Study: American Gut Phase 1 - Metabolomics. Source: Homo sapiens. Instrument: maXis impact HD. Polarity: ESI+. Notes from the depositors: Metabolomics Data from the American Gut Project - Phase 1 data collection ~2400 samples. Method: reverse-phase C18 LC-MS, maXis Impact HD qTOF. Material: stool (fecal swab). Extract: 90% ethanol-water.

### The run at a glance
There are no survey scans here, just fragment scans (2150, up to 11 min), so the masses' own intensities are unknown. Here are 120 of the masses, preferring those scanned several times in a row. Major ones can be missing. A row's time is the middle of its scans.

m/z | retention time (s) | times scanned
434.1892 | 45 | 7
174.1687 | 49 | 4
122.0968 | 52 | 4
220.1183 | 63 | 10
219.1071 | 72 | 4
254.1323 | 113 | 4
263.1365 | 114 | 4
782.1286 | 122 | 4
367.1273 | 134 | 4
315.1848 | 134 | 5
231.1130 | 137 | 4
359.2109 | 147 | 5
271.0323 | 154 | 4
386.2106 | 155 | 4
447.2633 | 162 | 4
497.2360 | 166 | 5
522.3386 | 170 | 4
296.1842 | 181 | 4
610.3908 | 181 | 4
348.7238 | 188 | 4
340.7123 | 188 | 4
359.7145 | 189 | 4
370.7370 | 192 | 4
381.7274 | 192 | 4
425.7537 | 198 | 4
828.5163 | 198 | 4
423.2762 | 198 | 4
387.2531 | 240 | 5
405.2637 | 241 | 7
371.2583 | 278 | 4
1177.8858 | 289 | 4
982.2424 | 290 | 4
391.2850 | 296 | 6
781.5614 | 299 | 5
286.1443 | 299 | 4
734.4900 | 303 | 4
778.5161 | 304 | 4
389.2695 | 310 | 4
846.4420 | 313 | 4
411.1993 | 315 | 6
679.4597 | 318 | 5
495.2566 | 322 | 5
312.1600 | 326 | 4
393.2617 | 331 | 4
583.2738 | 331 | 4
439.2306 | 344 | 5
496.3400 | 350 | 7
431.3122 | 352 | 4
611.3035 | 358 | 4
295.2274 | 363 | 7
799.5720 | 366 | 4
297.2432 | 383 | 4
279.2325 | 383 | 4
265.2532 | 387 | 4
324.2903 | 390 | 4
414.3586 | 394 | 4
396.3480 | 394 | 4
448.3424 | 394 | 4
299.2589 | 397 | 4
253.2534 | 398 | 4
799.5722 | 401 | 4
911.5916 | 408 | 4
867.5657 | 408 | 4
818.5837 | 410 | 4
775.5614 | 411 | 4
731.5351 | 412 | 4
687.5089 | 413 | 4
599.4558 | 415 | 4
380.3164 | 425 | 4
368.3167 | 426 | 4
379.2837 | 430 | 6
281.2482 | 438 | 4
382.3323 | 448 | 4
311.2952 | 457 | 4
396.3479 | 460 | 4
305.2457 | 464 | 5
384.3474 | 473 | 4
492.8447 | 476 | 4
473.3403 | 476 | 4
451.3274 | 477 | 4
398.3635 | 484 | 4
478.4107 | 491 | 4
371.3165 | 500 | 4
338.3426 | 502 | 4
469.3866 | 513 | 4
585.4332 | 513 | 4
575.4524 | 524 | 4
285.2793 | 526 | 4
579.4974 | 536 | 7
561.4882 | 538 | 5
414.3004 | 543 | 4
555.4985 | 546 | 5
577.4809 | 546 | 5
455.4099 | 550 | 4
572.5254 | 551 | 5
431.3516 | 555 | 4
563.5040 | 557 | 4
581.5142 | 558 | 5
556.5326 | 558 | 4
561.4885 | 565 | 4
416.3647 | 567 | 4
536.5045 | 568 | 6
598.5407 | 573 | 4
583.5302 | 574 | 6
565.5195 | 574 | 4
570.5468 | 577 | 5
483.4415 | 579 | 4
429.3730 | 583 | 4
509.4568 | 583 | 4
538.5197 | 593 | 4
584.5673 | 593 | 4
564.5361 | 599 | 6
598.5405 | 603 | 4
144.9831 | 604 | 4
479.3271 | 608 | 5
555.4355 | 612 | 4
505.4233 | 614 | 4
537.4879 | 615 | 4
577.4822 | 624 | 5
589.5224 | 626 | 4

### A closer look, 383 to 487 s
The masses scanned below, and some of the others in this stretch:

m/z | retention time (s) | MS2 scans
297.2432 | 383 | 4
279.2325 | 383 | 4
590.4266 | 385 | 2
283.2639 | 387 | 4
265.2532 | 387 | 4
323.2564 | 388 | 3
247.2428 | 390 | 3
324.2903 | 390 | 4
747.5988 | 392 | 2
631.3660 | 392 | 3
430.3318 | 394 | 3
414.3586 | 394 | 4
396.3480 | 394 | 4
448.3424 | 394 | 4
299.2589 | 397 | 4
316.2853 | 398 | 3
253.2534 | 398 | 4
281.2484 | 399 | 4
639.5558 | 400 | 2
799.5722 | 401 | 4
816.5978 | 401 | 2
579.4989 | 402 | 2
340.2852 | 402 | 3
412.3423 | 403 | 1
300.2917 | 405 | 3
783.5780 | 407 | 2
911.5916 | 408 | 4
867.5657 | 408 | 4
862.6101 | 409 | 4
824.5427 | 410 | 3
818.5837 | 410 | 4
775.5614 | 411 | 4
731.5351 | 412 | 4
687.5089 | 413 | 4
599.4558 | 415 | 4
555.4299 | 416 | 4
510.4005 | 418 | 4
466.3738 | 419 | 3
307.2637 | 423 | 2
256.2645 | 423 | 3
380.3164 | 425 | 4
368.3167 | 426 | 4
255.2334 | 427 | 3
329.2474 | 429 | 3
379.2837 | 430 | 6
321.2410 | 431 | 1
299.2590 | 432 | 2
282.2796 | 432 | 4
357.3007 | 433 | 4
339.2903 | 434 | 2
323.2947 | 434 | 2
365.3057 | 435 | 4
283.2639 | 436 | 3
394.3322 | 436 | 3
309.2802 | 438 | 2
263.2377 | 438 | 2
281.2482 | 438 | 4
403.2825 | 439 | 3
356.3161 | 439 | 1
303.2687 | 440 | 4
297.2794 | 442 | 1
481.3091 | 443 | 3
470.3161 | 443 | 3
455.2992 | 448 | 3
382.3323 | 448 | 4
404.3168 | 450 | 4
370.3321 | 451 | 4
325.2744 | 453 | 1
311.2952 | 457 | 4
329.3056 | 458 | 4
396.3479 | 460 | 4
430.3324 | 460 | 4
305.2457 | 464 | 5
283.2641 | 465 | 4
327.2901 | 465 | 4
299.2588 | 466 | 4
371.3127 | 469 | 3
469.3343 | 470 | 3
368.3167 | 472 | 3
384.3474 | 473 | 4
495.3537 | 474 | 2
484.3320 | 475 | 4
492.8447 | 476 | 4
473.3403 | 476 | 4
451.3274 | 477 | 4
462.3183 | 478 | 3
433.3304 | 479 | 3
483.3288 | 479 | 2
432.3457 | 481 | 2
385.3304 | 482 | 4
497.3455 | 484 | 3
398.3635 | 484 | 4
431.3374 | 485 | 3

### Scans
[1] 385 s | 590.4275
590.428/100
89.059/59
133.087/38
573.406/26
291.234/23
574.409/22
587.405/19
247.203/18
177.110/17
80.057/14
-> Likely CCCCCCCCCc1ccc(OCCOCCOCCOCCOCCOCCOCCOCCO)cc1 (C31H56O9, [M+NH4]+).

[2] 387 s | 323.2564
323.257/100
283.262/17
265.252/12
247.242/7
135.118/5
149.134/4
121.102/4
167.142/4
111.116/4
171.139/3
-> Best ion formula, uncertain: C18H36NaO3+. (p = 0.85).
Peak assignments: 121.102 C9H13+ | 135.118 C10H15+ | 167.142 C9H20NaO+ (C9H16O2 lost) | 171.139 C10H19O2+ (C8H17NaO lost) | 247.242 C18H31+ | 265.252 C18H33O+ | 323.257 C18H36NaO3+ (precursor)

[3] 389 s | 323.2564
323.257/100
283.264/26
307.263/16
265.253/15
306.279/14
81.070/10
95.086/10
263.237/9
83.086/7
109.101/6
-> Best ion formula, uncertain: C18H36NaO3+. (p = 0.85).
Peak assignments: 81.070 C6H9+ | 83.086 C6H11+ | 95.086 C7H11+ | 109.101 C8H13+ | 263.237 C18H31O+ | 265.253 C18H33O+ | 283.264 C18H35O2+ (HNaO lost) | 323.257 C18H36NaO3+ (precursor)

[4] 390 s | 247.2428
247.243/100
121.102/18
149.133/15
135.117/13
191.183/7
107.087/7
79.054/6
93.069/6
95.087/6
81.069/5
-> Best ion formula, uncertain: C18H31+. This scan alone may not settle the call. (p = 0.87).
Peak assignments: 79.054 C6H7+ (C12H24 lost) | 93.069 C7H9+ (C11H22 lost) | 121.102 C9H13+ (C9H18 lost) | 135.117 C10H15+ (C8H16 lost) | 149.133 C11H17+ (C7H14 lost) | 247.243 C18H31+ (precursor)

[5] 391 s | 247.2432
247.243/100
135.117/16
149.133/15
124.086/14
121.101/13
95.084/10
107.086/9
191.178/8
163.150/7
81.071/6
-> Ion formula C18H31+; adduct and structure open. This scan alone may not settle the call.

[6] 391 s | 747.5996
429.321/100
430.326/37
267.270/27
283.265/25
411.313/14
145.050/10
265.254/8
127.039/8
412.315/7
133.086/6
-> By mass alone: 127.039 C6H7O3+. No confident formula. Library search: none.

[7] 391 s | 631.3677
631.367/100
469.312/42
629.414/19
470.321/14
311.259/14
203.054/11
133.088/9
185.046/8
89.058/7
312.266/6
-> Ion C30H56NaO12+, likely [M+Na]+ of C30H56O12; structure open.

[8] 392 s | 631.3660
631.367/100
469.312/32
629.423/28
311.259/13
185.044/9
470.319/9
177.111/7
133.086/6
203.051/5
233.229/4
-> Best ion formula, uncertain: C30H56NaO12+. This scan alone may not settle the call.

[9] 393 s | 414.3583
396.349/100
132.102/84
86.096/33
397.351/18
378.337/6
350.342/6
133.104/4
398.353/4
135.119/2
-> Ion formula C24H48NO4+; adduct and structure open. (p = 1.00). Class: Carboxylic acids and derivatives.
Peak assignments: 86.096 C5H12N+ | 132.102 C6H14NO2+ | 350.342 C23H44NO+ (CH2O2 + H2O lost) | 378.337 C24H44NO2+ (2 H2O lost) | 396.349 C24H46NO3+ (H2O lost)

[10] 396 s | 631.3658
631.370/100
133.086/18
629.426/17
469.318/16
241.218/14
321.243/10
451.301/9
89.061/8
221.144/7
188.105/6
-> Best ion formula, uncertain: C30H56NaO12+. This scan alone may not settle the call.

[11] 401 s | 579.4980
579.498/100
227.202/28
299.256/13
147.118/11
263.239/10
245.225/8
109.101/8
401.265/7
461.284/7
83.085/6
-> By mass alone: 147.118 C11H15+, 109.101 C8H13+, 83.085 C6H11+. No confident formula. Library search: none.

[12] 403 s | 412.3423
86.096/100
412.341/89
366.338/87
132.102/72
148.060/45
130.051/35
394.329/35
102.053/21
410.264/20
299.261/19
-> Ion formula C24H46NO4+; adduct and structure open. (p = 0.97). Class: Carboxylic acids and derivatives.
Peak assignments: 86.096 C5H12N+ | 130.051 C5H8NO3+ | 132.102 C6H14NO2+ | 148.060 C5H10NO4+ | 299.261 C21H33N+• | 366.338 C23H44NO2+ (CH2O2 lost) | 412.341 C24H46NO4+ (precursor)

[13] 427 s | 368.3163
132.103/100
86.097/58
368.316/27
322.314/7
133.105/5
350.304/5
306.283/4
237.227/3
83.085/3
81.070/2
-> C22H41NO3, seen as [M+H]+: FA 16:1 amide of leucine. (N-acyl amide).
Peak assignments: 81.070 C6H9+ | 83.085 C6H11+ | 86.097 C5H12N+ | 132.103 C6H14NO2+ | 368.316 C22H42NO3+ (precursor)

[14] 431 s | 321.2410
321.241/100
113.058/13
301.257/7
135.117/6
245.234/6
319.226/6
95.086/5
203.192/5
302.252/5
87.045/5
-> Best ion formula, uncertain: C18H34NaO3+. This ion alone may not settle the call.

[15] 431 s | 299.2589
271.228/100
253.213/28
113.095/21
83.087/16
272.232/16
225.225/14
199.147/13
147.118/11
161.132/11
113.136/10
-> Best ion formula, uncertain: C18H35O3+. (p = 0.87).
Peak assignments: 83.087 C6H11+ | 271.228 C16H31O3+ (C2H4 lost)
Candidates for C18H34O3 [M+H]+, with the chance of each: FA 18:1+1O, CCCCCCCCC1OC1CCCCCCCC(=O)O (10%) | none of these (90%)

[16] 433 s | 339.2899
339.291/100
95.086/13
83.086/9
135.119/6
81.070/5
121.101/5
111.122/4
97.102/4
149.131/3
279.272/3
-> Ion formula C21H39O3+; adduct and structure open. (p = 1.00).
Peak assignments: 81.070 C6H9+ | 83.086 C6H11+ | 95.086 C7H11+ | 97.102 C7H13+ | 121.101 C9H13+ | 339.291 C21H39O3+ (precursor)

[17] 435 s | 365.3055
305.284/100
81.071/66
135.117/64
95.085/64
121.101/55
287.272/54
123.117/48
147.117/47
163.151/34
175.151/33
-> Ion formula C23H41O3+; adduct and structure open. (p = 1.00).
Peak assignments: 81.071 C6H9+ | 95.085 C7H11+ | 121.101 C9H13+ | 123.117 C9H15+ | 135.117 C10H15+ | 147.117 C11H15+ | 305.284 C21H37O+ (C2H4O2 lost)

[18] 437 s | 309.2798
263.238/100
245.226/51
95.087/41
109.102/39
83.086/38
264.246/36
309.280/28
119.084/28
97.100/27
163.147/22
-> Ion C20H37O2+, likely [M+H]+ of C20H36O2; structure open. (p = 0.95). Class: Fatty Acyls.
Peak assignments: 83.086 C6H11+ | 109.102 C8H13+ | 245.226 C18H29+ | 263.238 C18H31O+ (C2H6O lost) | 309.280 C20H37O2+ (precursor)

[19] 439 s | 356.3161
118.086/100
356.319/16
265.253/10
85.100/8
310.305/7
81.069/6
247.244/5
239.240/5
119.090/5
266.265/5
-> Ion C21H42NO3+, likely [M+H]+ of C21H41NO3; structure open. (p = 0.92). Class: Carboxylic acids and derivatives.
Peak assignments: 118.086 C5H12NO2+ | 265.253 C18H33O+ (C3H9NO2 lost) | 356.319 C21H42NO3+ (precursor)

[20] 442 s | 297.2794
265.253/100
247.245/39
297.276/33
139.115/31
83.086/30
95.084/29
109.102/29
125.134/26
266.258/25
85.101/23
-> Ion formula C19H37O2+; adduct and structure open. (p = 0.98).
Peak assignments: 83.086 C6H11+ | 85.101 C6H13+ | 109.102 C8H13+ (C11H24O2 lost) | 265.253 C18H33O+ (CH4O lost)

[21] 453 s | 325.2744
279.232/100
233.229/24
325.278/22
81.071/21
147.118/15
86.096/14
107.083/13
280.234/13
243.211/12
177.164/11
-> Precursor loses C2H6O to 279.232. No confident formula. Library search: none.

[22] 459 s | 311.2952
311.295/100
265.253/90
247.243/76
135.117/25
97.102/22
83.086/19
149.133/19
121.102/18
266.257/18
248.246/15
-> Lipid FA 18:1 ethyl ester (C20H38O2, [M+H]+), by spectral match. Compound class: fatty acid ester.
Peak assignments: 83.086 C6H11+ | 97.102 C7H13+ | 121.102 C9H13+ | 135.117 C10H15+ | 149.133 C11H17+ | 247.243 C18H31+ | 265.253 C18H33O+ (C2H6O lost) | 311.295 C20H39O2+ (precursor)

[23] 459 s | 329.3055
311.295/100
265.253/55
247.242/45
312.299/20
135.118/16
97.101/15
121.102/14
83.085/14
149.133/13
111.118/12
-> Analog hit: Methyl 12-hydroxyoctadecanoate | CCCCCCC(O)CCCCCCCCCCC(=O)OC | [M+H]+ | delta +14.0157 | +CH2. Formula C20H40O3, [M+H]+. Probably one more CH2 (methylated form or homolog); the site is not known. The link is tentative.
Peak assignments: 83.085 C6H11+ | 97.101 C7H13+ | 111.118 C8H15+ | 121.102 C9H13+ | 135.118 C10H15+ | 149.133 C11H17+ | 247.242 C18H31+ | 265.253 C18H33O+ | 311.295 C20H39O2+ (H2O lost)

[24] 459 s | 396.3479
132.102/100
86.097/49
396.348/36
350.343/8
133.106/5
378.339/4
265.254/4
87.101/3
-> FA 18:1 amide of leucine, C24H45NO3, [M+H]+ (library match). The chain is known only by its carbons and double bonds. Class: N-acyl amide.
Peak assignments: 86.097 C5H12N+ | 132.102 C6H14NO2+ | 265.254 C18H33O+ (C6H13NO2 lost) | 350.343 C23H44NO+ (CH2O2 lost) | 396.348 C24H46NO3+ (precursor)

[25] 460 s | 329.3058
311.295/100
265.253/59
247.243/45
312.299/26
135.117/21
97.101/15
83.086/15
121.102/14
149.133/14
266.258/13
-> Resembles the [M+H]+ spectrum of Methyl 12-hydroxyoctadecanoate (CCCCCCC(O)CCCCCCCCCCC(=O)OC, m/z 315.2894); the precursor differs by +CH2. So [M+H]+ of C20H40O3. Probably one more CH2 (methylated form or homolog); the site is not known. The scaffold is a hypothesis.
Peak assignments: 83.086 C6H11+ | 97.101 C7H13+ | 121.102 C9H13+ | 135.117 C10H15+ | 149.133 C11H17+ | 247.243 C18H31+ | 265.253 C18H33O+ | 311.295 C20H39O2+ (H2O lost)

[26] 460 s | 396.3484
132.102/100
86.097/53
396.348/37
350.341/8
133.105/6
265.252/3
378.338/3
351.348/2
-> FA 18:1 amide of leucine, C24H45NO3, [M+H]+ (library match). (N-acyl amide).
Peak assignments: 86.097 C5H12N+ | 132.102 C6H14NO2+ | 350.341 C23H44NO+ (CH2O2 lost) | 396.348 C24H46NO3+ (precursor)

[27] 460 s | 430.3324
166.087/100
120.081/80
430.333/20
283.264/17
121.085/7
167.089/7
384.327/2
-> Ion C27H44NO3+, likely [M+H]+ of C27H43NO3; structure open. (p = 0.98). Class: Carboxylic acids and derivatives.
Peak assignments: 120.081 C8H10N+ | 166.087 C9H12NO2+ | 283.264 C18H35O2+ (C9H9NO lost) | 430.333 C27H44NO3+ (precursor)

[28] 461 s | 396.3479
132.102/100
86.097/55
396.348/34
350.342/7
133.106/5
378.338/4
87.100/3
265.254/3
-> C24H45NO3, seen as [M+H]+: FA 18:1 amide of leucine. (N-acyl amide).
Peak assignments: 86.097 C5H12N+ | 132.102 C6H14NO2+ | 265.254 C18H33O+ (C6H13NO2 lost) | 350.342 C23H44NO+ (CH2O2 lost) | 396.348 C24H46NO3+ (precursor)

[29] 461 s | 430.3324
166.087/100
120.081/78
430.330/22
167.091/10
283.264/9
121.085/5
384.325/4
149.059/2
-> Ion C27H44NO3+, likely [M+H]+ of C27H43NO3; structure open. (p = 0.98). Class: Carboxylic acids and derivatives.
Peak assignments: 120.081 C8H10N+ | 166.087 C9H12NO2+ | 283.264 C18H35O2+ (C9H9NO lost) | 430.330 C27H44NO3+ (precursor)

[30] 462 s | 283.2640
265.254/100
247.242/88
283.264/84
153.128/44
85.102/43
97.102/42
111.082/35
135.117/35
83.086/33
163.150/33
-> Ion formula C18H35O2+; adduct and structure open. (p = 1.00).
Peak assignments: 83.086 C6H11+ | 85.102 C6H13+ (C12H22O2 lost) | 97.102 C7H13+ (C11H22O2 lost) | 111.082 C7H11O+ (C11H24O lost) | 135.117 C10H15+ | 153.128 C10H17O+ (C8H18O lost) | 247.242 C18H31+ (2 H2O lost) | 265.254 C18H33O+ (H2O lost) | 283.264 C18H35O2+ (precursor)

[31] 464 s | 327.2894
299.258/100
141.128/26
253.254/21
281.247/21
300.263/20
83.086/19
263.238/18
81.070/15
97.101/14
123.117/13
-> Ion C20H39O3+, likely [M+H]+ of C20H38O3; structure open. (p = 0.97).
Peak assignments: 81.070 C6H9+ | 83.086 C6H11+ | 97.101 C7H13+ | 123.117 C9H15+ | 141.128 C9H17O+ (C11H22O2 lost) | 253.254 C17H33O+ (C3H6O2 lost) | 263.238 C18H31O+ | 299.258 C18H35O3+ (C2H4 lost)
Candidates for C20H38O3 [M+H]+, with the chance of each: ethyl 10-oxooctadecanoate, CCCCCCCCC(=O)CCCCCCCCC(=O)OCC (25%) | none of these (75%)

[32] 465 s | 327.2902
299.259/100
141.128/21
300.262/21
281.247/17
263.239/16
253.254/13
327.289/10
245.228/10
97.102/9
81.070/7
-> Ion C20H39O3+, likely [M+H]+ of C20H38O3; structure open. (p = 0.99). Class: Fatty Acyls.
Peak assignments: 81.070 C6H9+ | 97.102 C7H13+ | 141.128 C9H17O+ (C11H22O2 lost) | 253.254 C17H33O+ (C3H6O2 lost) | 263.239 C18H31O+ | 281.247 C18H33O2+ (C2H6O lost) | 299.259 C18H35O3+ (C2H4 lost) | 327.289 C20H39O3+ (precursor)
Candidates for C20H38O3 [M+H]+, with the chance of each: ethyl 10-oxooctadecanoate, CCCCCCCCC(=O)CCCCCCCCC(=O)OCC (25%) | none of these (75%)

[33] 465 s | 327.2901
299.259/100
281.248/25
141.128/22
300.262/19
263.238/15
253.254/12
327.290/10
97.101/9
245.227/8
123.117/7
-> Ion C20H39O3+, likely [M+H]+ of C20H38O3; structure open. (p = 0.99). Class: Fatty Acyls.
Peak assignments: 97.101 C7H13+ | 123.117 C9H15+ | 141.128 C9H17O+ (C11H22O2 lost) | 245.227 C18H29+ | 253.254 C17H33O+ (C3H6O2 lost) | 263.238 C18H31O+ | 281.248 C18H33O2+ (C2H6O lost) | 299.259 C18H35O3+ (C2H4 lost) | 327.290 C20H39O3+ (precursor)
Candidates for C20H38O3 [M+H]+, with the chance of each: ethyl 10-oxooctadecanoate, CCCCCCCCC(=O)CCCCCCCCC(=O)OCC (25%) | none of these (75%)

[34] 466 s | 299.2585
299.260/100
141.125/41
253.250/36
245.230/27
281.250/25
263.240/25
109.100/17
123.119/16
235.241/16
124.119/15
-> Ion formula C18H35O3+; adduct and structure open.

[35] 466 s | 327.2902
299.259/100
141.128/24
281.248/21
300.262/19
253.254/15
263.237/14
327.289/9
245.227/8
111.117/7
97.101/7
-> Ion C20H39O3+, likely [M+H]+ of C20H38O3; structure open. (p = 0.99). Class: Fatty Acyls.
Peak assignments: 97.101 C7H13+ | 111.117 C8H15+ | 141.128 C9H17O+ (C11H22O2 lost) | 245.227 C18H29+ | 253.254 C17H33O+ (C3H6O2 lost) | 263.237 C18H31O+ | 281.248 C18H33O2+ (C2H6O lost) | 299.259 C18H35O3+ (C2H4 lost) | 327.289 C20H39O3+ (precursor)
Candidates for C20H38O3 [M+H]+, with the chance of each: ethyl 10-oxooctadecanoate, CCCCCCCCC(=O)CCCCCCCCC(=O)OCC (25%) | none of these (75%)

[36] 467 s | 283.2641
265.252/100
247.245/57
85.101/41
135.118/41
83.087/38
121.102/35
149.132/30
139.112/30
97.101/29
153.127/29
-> Ion formula C18H35O2+; adduct and structure open. (p = 1.00).
Peak assignments: 83.087 C6H11+ | 85.101 C6H13+ (C12H22O2 lost) | 97.101 C7H13+ (C11H22O2 lost) | 121.102 C9H13+ | 135.118 C10H15+ | 139.112 C9H15O+ (C9H20O lost) | 149.132 C11H17+ | 153.127 C10H17O+ (C8H18O lost) | 265.252 C18H33O+ (H2O lost)

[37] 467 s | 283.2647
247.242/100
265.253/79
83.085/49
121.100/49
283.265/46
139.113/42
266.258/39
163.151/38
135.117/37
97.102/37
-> Ion formula C18H35O2+; adduct and structure open. (p = 1.00).
Peak assignments: 83.085 C6H11+ | 97.102 C7H13+ (C11H22O2 lost) | 135.117 C10H15+ | 139.113 C9H15O+ (C9H20O lost) | 247.242 C18H31+ (2 H2O lost) | 265.253 C18H33O+ (H2O lost) | 283.265 C18H35O2+ (precursor)

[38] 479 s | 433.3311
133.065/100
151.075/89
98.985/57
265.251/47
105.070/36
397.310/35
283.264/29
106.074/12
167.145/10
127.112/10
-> Ion formula C27H45O4+; adduct and structure open. (p = 0.93).
Peak assignments: 105.070 C8H9+ | 127.112 C8H15O+ | 133.065 C9H9O+ | 151.075 C9H11O2+ | 283.264 C18H35O2+ (C9H10O2 lost) | 397.310 C27H41O2+ (2 H2O lost)

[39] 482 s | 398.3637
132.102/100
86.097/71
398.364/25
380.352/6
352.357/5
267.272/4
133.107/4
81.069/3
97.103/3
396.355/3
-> [M+H]+ of C24H47NO3; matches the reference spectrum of CCCCCCCCCCCCCCCCCC(=O)NC(CC(C)C)C(=O)O. Branching and double-bond position are not determined by this spectrum.
Peak assignments: 81.069 C6H9+ | 86.097 C5H12N+ | 132.102 C6H14NO2+ | 398.364 C24H48NO3+ (precursor)

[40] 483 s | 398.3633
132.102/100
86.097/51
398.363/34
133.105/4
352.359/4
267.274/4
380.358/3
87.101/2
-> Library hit: C(CCCCC)CCCCCCCCCCCC(=O)NC(CC(C)C)C(=O)O; C24H47NO3; [M+H]+. Chain isomers are possible.
Peak assignments: 86.097 C5H12N+ | 132.102 C6H14NO2+ | 398.363 C24H48NO3+ (precursor)

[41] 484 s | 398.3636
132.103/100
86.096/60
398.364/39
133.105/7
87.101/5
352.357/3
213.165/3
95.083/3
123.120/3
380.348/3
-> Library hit: CCCCCCCCCCCCCCCCCC(=O)NC(CC(C)C)C(=O)O; C24H47NO3; [M+H]+. Chain isomers are possible.
Peak assignments: 86.096 C5H12N+ | 132.103 C6H14NO2+ | 398.364 C24H48NO3+ (precursor)

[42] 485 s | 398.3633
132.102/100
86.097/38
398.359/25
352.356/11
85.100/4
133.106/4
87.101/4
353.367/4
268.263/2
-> [M+H]+ of C24H47NO3; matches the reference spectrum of CCCCCCCCCCCCCCCCCC(=O)NC(CC(C)C)C(=O)O. The spectrum does not place double bonds or branches.
Peak assignments: 86.097 C5H12N+ | 132.102 C6H14NO2+

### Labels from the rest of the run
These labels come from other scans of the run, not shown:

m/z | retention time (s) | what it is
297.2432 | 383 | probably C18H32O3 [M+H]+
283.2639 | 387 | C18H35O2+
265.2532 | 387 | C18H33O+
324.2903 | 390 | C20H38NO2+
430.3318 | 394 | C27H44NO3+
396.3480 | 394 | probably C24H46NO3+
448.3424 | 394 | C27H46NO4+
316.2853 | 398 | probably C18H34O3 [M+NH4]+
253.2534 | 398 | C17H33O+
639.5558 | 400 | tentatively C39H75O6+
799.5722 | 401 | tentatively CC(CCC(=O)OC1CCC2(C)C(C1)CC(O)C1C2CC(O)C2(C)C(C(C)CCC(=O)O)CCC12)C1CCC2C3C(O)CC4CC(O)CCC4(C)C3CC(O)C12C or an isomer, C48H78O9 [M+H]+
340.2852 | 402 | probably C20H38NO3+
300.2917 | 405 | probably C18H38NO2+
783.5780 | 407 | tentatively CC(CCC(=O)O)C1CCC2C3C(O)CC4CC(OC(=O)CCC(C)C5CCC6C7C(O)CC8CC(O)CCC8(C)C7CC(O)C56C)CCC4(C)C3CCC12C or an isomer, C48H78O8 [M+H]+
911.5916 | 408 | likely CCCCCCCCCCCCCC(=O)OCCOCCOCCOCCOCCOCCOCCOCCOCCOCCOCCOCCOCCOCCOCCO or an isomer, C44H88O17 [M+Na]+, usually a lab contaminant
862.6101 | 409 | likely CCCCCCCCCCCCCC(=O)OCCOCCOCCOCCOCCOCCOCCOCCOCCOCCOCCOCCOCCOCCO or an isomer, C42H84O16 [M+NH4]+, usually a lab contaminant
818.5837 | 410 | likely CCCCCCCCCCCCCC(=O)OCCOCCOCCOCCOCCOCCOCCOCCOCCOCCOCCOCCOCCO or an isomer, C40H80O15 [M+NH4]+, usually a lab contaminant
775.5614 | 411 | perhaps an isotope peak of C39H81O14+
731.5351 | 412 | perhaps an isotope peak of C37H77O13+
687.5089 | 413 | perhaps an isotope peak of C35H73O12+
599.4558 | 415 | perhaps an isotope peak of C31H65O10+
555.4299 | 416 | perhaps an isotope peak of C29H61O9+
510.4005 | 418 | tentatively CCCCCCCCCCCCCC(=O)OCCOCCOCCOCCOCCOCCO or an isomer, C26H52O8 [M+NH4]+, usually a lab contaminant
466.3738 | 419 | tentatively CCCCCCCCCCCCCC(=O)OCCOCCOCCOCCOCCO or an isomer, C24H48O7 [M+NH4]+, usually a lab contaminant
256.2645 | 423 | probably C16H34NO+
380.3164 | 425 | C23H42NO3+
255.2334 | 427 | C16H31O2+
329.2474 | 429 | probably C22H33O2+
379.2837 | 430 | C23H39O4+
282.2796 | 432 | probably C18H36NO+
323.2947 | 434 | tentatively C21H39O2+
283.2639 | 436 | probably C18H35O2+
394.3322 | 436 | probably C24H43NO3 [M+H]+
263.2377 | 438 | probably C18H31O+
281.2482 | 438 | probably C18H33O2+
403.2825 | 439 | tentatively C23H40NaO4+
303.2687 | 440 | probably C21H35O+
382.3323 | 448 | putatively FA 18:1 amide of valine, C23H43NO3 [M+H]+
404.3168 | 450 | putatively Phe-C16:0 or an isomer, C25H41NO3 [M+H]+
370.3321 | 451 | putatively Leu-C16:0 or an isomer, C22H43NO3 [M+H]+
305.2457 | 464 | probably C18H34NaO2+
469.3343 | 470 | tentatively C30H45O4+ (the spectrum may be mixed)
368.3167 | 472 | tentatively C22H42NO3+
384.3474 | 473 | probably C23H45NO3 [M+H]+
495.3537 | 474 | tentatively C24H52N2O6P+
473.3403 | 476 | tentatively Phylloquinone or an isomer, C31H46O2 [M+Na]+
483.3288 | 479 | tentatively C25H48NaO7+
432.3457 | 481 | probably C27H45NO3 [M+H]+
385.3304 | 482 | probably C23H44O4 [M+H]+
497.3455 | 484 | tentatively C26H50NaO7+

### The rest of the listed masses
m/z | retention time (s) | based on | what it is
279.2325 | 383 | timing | probably [M+H-H2O]+ of the molecule that gives 297.2432 (C18H32O3)
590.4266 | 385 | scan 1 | likely CCCCCCCCCc1ccc(OCCOCCOCCOCCOCCOCCOCCOCCO)cc1, C31H56O9 [M+NH4]+, usually a lab contaminant
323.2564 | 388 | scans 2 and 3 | tentatively C18H36NaO3+
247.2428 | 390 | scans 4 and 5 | tentatively C18H31+
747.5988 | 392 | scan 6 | no label
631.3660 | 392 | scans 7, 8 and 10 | probably C30H56O12 [M+Na]+
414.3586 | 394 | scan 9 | C24H48NO4+
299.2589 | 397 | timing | probably [M+H]+ of the molecule that gives 316.2853 (C18H34O3)
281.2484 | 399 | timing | probably [M+H-H2O]+ of the molecule that gives 316.2853 (C18H34O3)
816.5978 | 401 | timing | probably [M+NH4]+ of the molecule that gives 799.5722 (C48H78O9)
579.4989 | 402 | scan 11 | no label
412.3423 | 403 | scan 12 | C24H46NO4+
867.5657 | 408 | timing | probably [M+Na]+ of the molecule that gives 862.6101 (C42H84O16), usually a lab contaminant
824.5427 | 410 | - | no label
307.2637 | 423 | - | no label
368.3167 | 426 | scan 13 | putatively FA 16:1 amide of leucine, C22H41NO3 [M+H]+
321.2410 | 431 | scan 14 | tentatively C18H34NaO3+
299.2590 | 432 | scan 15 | tentatively C18H35O3+
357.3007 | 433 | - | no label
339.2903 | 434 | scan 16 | C21H39O3+
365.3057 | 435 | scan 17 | C23H41O3+
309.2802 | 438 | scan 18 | probably C20H36O2 [M+H]+
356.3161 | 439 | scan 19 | probably C21H41NO3 [M+H]+
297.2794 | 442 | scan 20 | C19H37O2+
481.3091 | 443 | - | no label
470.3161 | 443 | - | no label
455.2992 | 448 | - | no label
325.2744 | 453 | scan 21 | no label
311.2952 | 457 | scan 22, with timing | putatively FA 18:1 ethyl ester, C20H38O2 [M+H]+, though it may just be [M+H-H2O]+ of the molecule that gives 329.3056 (C20H40O3)
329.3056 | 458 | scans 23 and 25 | probably C20H40O3 [M+H]+
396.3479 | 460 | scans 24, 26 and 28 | putatively FA 18:1 amide of leucine, C24H45NO3 [M+H]+
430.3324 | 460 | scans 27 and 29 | probably C27H43NO3 [M+H]+
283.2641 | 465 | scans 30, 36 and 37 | C18H35O2+
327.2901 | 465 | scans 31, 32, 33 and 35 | probably C20H38O3 [M+H]+
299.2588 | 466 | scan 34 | probably C18H35O3+
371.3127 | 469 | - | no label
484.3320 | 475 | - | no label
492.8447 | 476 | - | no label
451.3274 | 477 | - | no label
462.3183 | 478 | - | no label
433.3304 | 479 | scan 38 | C27H45O4+
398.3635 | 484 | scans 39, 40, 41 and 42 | putatively CCCCCCCCCCCCCCCCCC(=O)NC(CC(C)C)C(=O)O or an isomer, C24H47NO3 [M+H]+
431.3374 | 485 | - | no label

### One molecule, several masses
- At 383 s, 2 masses probably come from one molecule, C18H32O3: 297.2432 [M+H]+ and 279.2325 [M+H-H2O]+.
- At 398 s, 3 masses probably come from one molecule, C18H34O3: 316.2853 [M+NH4]+, 299.2589 [M+H]+ and 281.2484 [M+H-H2O]+.
- At 401 s, 2 masses probably come from one molecule, tentatively CC(CCC(=O)OC1CCC2(C)C(C1)CC(O)C1C2CC(O)C2(C)C(C(C)CCC(=O)O)CCC12)C1CCC2C3C(O)CC4CC(O)CCC4(C)C3CC(O)C12C or an isomer (C48H78O9): 799.5722 [M+H]+ and 816.5978 [M+NH4]+.
- At 409 s, 2 masses probably come from one molecule, likely CCCCCCCCCCCCCC(=O)OCCOCCOCCOCCOCCOCCOCCOCCOCCOCCOCCOCCOCCOCCO or an isomer (C42H84O16), usually a lab contaminant: 862.6101 [M+NH4]+ and 867.5657 [M+Na]+.